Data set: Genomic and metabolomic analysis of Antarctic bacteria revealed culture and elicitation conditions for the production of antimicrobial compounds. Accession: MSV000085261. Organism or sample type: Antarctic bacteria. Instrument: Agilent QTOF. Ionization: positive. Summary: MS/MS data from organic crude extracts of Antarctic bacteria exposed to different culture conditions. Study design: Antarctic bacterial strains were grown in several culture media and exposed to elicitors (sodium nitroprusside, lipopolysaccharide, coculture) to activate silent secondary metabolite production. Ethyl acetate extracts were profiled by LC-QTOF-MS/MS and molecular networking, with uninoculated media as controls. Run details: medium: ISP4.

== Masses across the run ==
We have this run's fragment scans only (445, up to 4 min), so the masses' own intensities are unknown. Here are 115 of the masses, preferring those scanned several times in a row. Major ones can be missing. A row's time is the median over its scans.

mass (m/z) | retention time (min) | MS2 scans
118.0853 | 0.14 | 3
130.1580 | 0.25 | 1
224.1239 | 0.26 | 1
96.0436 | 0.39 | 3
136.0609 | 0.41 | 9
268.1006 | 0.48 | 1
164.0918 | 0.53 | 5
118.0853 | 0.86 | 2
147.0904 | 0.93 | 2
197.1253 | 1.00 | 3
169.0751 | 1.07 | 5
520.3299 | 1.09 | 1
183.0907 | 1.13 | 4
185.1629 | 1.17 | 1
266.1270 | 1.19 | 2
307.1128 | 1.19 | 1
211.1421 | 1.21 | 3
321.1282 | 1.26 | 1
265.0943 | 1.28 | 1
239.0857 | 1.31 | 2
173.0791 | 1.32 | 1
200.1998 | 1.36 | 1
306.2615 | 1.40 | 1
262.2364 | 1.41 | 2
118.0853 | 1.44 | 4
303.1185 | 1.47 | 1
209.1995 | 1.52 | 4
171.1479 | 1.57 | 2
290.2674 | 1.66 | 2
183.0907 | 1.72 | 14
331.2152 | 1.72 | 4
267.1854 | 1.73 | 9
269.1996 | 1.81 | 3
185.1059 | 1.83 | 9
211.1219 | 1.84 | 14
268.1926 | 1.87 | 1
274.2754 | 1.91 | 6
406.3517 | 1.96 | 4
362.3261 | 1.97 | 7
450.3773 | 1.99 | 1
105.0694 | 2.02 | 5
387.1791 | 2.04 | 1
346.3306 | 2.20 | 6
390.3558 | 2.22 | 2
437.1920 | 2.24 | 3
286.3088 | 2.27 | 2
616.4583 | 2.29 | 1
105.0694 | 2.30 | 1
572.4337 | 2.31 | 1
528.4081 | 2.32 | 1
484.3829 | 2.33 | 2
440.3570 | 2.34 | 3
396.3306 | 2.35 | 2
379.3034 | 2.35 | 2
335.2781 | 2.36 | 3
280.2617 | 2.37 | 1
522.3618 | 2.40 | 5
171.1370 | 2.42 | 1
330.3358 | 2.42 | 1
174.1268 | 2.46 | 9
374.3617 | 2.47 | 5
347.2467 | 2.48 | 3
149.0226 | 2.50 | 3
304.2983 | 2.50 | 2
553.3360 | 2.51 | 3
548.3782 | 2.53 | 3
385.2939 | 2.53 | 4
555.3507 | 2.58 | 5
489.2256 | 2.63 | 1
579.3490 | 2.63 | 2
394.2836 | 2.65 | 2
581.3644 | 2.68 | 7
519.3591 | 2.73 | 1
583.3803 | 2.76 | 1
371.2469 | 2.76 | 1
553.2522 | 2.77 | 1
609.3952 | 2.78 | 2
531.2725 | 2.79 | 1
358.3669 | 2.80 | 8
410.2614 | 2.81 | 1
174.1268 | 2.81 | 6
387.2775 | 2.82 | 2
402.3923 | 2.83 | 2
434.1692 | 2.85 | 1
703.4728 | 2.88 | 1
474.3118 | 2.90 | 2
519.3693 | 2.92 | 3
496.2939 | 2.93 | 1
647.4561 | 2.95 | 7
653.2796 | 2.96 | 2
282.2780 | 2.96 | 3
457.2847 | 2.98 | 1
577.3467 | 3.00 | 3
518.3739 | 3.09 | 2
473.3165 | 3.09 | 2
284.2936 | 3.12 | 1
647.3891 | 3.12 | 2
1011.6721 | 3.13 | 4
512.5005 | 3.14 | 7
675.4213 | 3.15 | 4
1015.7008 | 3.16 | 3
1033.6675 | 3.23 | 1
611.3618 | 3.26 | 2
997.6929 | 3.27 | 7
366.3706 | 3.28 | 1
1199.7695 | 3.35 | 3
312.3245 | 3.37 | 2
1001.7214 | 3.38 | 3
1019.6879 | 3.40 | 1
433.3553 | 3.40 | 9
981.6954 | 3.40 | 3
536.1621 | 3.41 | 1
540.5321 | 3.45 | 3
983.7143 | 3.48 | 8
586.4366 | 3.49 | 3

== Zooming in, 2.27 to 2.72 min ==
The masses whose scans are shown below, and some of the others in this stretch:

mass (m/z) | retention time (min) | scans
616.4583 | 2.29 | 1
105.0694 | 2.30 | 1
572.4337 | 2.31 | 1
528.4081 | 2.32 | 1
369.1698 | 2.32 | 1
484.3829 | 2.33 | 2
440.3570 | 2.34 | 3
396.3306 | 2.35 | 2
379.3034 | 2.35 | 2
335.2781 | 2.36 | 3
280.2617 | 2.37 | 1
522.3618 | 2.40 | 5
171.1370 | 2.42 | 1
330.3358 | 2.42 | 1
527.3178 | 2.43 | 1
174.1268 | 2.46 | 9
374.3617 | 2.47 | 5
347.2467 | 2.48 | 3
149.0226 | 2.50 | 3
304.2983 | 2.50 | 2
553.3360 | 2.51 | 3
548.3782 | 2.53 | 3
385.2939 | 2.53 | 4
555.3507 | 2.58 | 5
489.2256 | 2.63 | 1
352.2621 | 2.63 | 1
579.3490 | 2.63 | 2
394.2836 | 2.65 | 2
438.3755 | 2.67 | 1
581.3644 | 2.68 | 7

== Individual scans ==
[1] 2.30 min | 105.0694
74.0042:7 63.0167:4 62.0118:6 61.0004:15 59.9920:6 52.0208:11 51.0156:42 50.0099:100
Ion formula C8H9+; adduct and structure open. Some main peaks are unassigned, so the spectrum may be mixed.

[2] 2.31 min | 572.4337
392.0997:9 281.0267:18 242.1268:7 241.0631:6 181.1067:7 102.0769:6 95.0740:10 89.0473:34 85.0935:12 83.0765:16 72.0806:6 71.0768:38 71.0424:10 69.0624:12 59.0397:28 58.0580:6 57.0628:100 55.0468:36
Ion formula C28H62NO10+; adduct and structure open. A better scan would help confirm this. Some main peaks are unassigned, so the spectrum may be mixed.

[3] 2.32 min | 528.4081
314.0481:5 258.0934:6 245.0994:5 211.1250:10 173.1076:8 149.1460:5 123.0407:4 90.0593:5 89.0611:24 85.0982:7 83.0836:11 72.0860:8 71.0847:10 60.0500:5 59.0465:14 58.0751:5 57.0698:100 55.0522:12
Tentatively CCCCCCCCCCOCCOCCOCCOCCOCCOCCOCCOCCO or a related isomer (C26H54O9, [M+NH4]+). A better scan would help confirm this. Confidence 0.65.
Peak assignments: m/z 245.0994 C11H17O6+; m/z 71.0847 C5H11+; m/z 57.0698 C4H9+

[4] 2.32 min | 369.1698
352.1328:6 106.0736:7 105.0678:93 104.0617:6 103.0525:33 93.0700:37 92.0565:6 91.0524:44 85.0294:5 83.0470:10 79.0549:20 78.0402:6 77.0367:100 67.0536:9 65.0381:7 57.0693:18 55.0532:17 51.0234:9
C22H25O5+; most likely C22H24O5 as [M+H]+. No structure assigned. Confidence 0.71.
Peak assignments: m/z 103.0525 C8H7+; m/z 93.0700 C7H9+; m/z 91.0524 C7H7+; m/z 85.0294 C4H5O2+; m/z 79.0549 C6H7+; m/z 77.0367 C6H5+; m/z 67.0536 C5H7+; m/z 65.0381 C5H5+; m/z 57.0693 C4H9+; m/z 55.0532 C4H7+; m/z 51.0234 C4H3+

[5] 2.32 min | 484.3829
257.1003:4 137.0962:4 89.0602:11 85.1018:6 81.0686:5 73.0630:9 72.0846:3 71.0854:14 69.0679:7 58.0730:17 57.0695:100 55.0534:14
C24H54NO8+; most likely C24H50O8 as [M+NH4]+. No structure assigned. Confidence 0.90. Class: Organooxygen compounds.
Chance of each structure for C24H50O8 [M+NH4]+: 50% CCCCCCCCCCOCCOCCOCCOCCOCCOCCOCCO; 5% CC(C)CCCCCCCOCCOCCOCCOCCOCCOCCOCCO; 4% CCCCCCCCOCCOCCOCCOCCOCCOCCOCCOCC; 41% not listed
Peak assignments: m/z 89.0602 C4H9O2+; m/z 85.1018 C6H13+; m/z 81.0686 C6H9+; m/z 73.0630 C4H9O+; m/z 71.0854 C5H11+; m/z 57.0695 C4H9+; m/z 55.0534 C4H7+

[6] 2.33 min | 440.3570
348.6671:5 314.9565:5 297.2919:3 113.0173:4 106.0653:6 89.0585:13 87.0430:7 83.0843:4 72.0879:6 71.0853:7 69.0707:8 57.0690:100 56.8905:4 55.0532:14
C22H50NO7+; most likely C22H46O7 as [M+NH4]+. No structure assigned. Confidence 0.81.
Chance of each structure for C22H46O7 [M+NH4]+: 50% CCCCCCCCCCOCCOCCOCCOCCOCCOCCO; 50% not listed
Peak assignments: m/z 89.0585 C4H9O2+; m/z 87.0430 C4H7O2+; m/z 71.0853 C5H11+; m/z 69.0707 C5H9+; m/z 57.0690 C4H9+; m/z 55.0532 C4H7+

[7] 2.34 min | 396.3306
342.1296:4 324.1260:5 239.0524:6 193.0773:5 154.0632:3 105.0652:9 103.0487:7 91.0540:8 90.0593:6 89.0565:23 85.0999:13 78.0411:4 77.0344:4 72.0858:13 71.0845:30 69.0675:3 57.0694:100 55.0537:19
C20H46NO6+; most likely C20H42O6 as [M+NH4]+. No structure assigned. Confidence 0.71. Class: Organooxygen compounds. A better scan would help confirm this.
Peak assignments: m/z 91.0540 C7H7+; m/z 85.0999 C6H13+; m/z 71.0845 C5H11+; m/z 57.0694 C4H9+; m/z 55.0537 C4H7+

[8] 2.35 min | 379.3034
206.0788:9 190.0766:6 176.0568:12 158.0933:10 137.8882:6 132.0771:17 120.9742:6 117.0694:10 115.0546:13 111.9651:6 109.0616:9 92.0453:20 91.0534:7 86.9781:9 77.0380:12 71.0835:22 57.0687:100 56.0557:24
Appears at about the same time as scan 7, and together they fit one molecule, C20H42O6, as [M+NH4]+ there and [M+H]+ here. So this ion is probably C20H43O6+.
Chance of each structure for C20H42O6 [M+H]+: 33% 2-[2-[2-[2-(2-decoxyethoxy)ethoxy]ethoxy]ethoxy]ethanol, CCCCCCCCCCOCCOCCOCCOCCOCCO; 4% CCCCCCC(C)CCOCCOCCOCCOCCOCCO; 63% not listed
Peak assignments: m/z 117.0694 C9H9+; m/z 115.0546 C9H7+; m/z 91.0534 C7H7+; m/z 77.0380 C6H5+; m/z 57.0687 C4H9+

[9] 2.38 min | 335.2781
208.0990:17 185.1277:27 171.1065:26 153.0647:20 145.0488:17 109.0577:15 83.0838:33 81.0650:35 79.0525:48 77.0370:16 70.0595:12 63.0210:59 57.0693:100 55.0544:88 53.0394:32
C18H39O5+; most likely C18H38O5 as [M+H]+. No structure assigned. Confidence 0.92. Class: Organooxygen compounds. A better scan would help confirm this.
Chance of each structure for C18H38O5 [M+H]+: 42% 2-[2-[2-(2-decoxyethoxy)ethoxy]ethoxy]ethanol, CCCCCCCCCCOCCOCCOCCOCCO; 5% 2-[2-[2-[2-(3-methylnonoxy)ethoxy]ethoxy]ethoxy]ethanol, CCCCCCC(C)CCOCCOCCOCCOCCO; 53% not listed
Peak assignments: m/z 83.0838 C6H11+; m/z 79.0525 C6H7+; m/z 77.0370 C6H5+; m/z 57.0693 C4H9+; m/z 55.0544 C4H7+; m/z 53.0394 C4H5+

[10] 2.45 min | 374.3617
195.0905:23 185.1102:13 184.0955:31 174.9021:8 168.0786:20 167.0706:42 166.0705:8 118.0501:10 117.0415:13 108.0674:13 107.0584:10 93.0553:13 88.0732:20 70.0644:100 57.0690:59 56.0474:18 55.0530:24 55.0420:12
Tentative composition C22H48NO3+. This ion alone may not settle the call. Confidence 0.53.
Peak assignments: m/z 93.0553 C3H9O3+; m/z 70.0644 C4H8N+; m/z 57.0690 C4H9+; m/z 55.0530 C4H7+

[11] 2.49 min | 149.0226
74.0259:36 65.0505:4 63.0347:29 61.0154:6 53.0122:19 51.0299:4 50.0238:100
Tentative composition C8H5O3+. Some main peaks are unassigned, so the spectrum may be mixed.

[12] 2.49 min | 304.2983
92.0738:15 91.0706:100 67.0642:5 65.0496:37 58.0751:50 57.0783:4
Ion formula C21H38N+; adduct and structure open. Some main peaks are unassigned, so the spectrum may be mixed.

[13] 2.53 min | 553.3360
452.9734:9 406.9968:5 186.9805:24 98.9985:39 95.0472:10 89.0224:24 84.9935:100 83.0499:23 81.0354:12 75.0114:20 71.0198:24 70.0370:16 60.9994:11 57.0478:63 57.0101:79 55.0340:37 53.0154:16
Tentative composition C28H50NaO9+. This ion alone may not settle the call. Some main peaks are unassigned, so the spectrum may be mixed.

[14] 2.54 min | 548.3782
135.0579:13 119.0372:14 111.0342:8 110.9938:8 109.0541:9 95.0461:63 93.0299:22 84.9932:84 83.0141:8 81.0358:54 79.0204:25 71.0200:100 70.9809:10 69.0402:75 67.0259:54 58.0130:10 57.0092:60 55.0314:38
Tentative composition C28H54NO9+. A better scan would help confirm this. Some main peaks are unassigned, so the spectrum may be mixed.

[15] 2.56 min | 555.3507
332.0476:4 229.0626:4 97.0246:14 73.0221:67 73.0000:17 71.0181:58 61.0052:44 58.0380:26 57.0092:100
Ion formula C28H52NaO9+; adduct and structure open. This ion alone may not settle the call. Some main peaks are unassigned, so the spectrum may be mixed.

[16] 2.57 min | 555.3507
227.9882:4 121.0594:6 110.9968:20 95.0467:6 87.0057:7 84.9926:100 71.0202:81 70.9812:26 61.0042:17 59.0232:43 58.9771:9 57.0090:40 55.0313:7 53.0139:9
Ion formula C28H52NaO9+; adduct and structure open. This ion alone may not settle the call. Some main peaks are unassigned, so the spectrum may be mixed.

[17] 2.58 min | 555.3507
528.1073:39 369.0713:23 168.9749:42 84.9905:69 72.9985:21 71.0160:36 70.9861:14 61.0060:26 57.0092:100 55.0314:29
Ion formula C28H52NaO9+; adduct and structure open. This ion alone may not settle the call. Some main peaks are unassigned, so the spectrum may be mixed.

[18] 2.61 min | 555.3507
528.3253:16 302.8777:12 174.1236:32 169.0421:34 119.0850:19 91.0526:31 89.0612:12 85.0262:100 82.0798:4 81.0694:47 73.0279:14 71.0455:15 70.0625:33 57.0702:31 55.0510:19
C28H52NaO9+; most likely C28H52O9 as [M+Na]+. No structure assigned. This ion alone may not settle the call. Confidence 0.90.
Peak assignments: m/z 119.0850 C9H11+; m/z 85.0262 C2H6NaO2+; m/z 81.0694 C6H9+; m/z 73.0279 C3H5O2+; m/z 57.0702 C4H9+

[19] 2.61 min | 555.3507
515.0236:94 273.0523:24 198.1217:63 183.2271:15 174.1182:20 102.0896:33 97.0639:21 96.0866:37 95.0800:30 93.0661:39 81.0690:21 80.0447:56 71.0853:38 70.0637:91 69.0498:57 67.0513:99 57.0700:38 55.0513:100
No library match. No confident formula. Low-mass fragments fit 71.0853 C5H11+, 70.0637 C4H8N+, 57.0700 C4H9+. Often a marker: 70.0637 (proline immonium); isomers are possible.

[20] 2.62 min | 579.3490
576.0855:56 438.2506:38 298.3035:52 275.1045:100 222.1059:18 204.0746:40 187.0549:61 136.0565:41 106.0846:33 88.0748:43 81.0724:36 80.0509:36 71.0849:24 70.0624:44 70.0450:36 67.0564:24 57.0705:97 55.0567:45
Tentative composition C32H51O9+. A better scan would help confirm this. Some main peaks are unassigned, so the spectrum may be mixed.

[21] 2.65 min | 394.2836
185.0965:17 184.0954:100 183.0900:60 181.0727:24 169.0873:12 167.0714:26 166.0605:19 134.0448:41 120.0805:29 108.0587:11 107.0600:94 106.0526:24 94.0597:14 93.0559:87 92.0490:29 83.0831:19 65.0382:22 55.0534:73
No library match. No confident formula. Low-mass fragments fit 120.0805 C8H10N+, 55.0534 C4H7+. Often a marker: 120.0805 (phenylalanine immonium); isomers are possible.

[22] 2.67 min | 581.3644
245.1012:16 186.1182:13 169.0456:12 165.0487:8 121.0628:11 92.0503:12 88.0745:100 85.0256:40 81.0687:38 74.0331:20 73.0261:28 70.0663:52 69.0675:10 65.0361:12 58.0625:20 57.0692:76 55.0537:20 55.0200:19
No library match. No confident formula. Low-mass fragments fit 88.0745 C4H10NO+, 70.0663 C4H8N+, 57.0692 C4H9+, 55.0537 C4H7+. Often a marker: 70.0663 (proline immonium); isomers are possible.

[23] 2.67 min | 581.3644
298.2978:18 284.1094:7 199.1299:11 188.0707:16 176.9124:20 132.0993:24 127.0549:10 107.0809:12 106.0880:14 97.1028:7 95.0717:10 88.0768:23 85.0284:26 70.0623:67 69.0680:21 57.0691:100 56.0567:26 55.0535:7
Tentative composition C30H54NaO9+. This ion alone may not settle the call.

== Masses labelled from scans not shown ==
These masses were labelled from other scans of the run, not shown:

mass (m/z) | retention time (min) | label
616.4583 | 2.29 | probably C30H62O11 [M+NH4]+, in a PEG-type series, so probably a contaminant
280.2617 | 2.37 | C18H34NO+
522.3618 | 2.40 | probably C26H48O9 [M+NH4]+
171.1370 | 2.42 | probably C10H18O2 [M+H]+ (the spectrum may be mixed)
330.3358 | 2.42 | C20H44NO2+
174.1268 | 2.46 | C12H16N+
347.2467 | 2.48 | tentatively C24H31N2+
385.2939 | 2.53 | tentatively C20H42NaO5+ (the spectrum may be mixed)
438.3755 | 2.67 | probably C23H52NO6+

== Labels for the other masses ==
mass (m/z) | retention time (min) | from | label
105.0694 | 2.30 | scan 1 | probably C8H9+ (the spectrum may be mixed)
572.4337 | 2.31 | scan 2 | probably C28H62NO10+ (the spectrum may be mixed), in a PEG-type series, so probably a contaminant
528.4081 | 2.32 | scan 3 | tentatively CCCCCCCCCCOCCOCCOCCOCCOCCOCCOCCOCCO or an isomer, C26H54O9 [M+NH4]+, usually a lab contaminant
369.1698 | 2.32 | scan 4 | probably C22H24O5 [M+H]+
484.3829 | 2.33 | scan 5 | probably C24H50O8 [M+NH4]+, in a PEG-type series, so probably a contaminant
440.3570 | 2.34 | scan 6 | probably C22H46O7 [M+NH4]+, in a PEG-type series, so probably a contaminant
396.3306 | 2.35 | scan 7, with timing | probably [M+NH4]+ of the molecule that gives 379.3034 (C20H42O6)
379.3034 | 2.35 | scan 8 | probably C20H42O6 [M+H]+
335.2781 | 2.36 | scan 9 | probably C18H38O5 [M+H]+
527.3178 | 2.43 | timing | probably [M+Na]+ of the molecule that gives 522.3618 (C26H48O9)
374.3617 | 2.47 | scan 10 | tentatively C22H48NO3+
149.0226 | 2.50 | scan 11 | tentatively C8H5O3+ (the spectrum may be mixed)
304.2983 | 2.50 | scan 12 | probably C21H38N+ (the spectrum may be mixed)
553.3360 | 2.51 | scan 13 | tentatively C28H50NaO9+ (the spectrum may be mixed)
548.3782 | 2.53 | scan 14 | tentatively C28H54NO9+ (the spectrum may be mixed)
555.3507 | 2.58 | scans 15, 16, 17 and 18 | probably C28H52O9 [M+Na]+
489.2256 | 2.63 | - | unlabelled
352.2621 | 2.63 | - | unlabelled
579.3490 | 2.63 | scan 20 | tentatively C32H51O9+ (the spectrum may be mixed)
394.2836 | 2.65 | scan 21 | unlabelled
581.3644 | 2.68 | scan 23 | tentatively C30H54NaO9+

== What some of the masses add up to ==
- At 2.35 min, 2 masses probably come from one molecule, C20H42O6: 379.3034 [M+H]+ and 396.3306 [M+NH4]+.
- At 2.40 min, 2 masses probably come from one molecule, C26H48O9: 522.3618 [M+NH4]+ and 527.3178 [M+Na]+.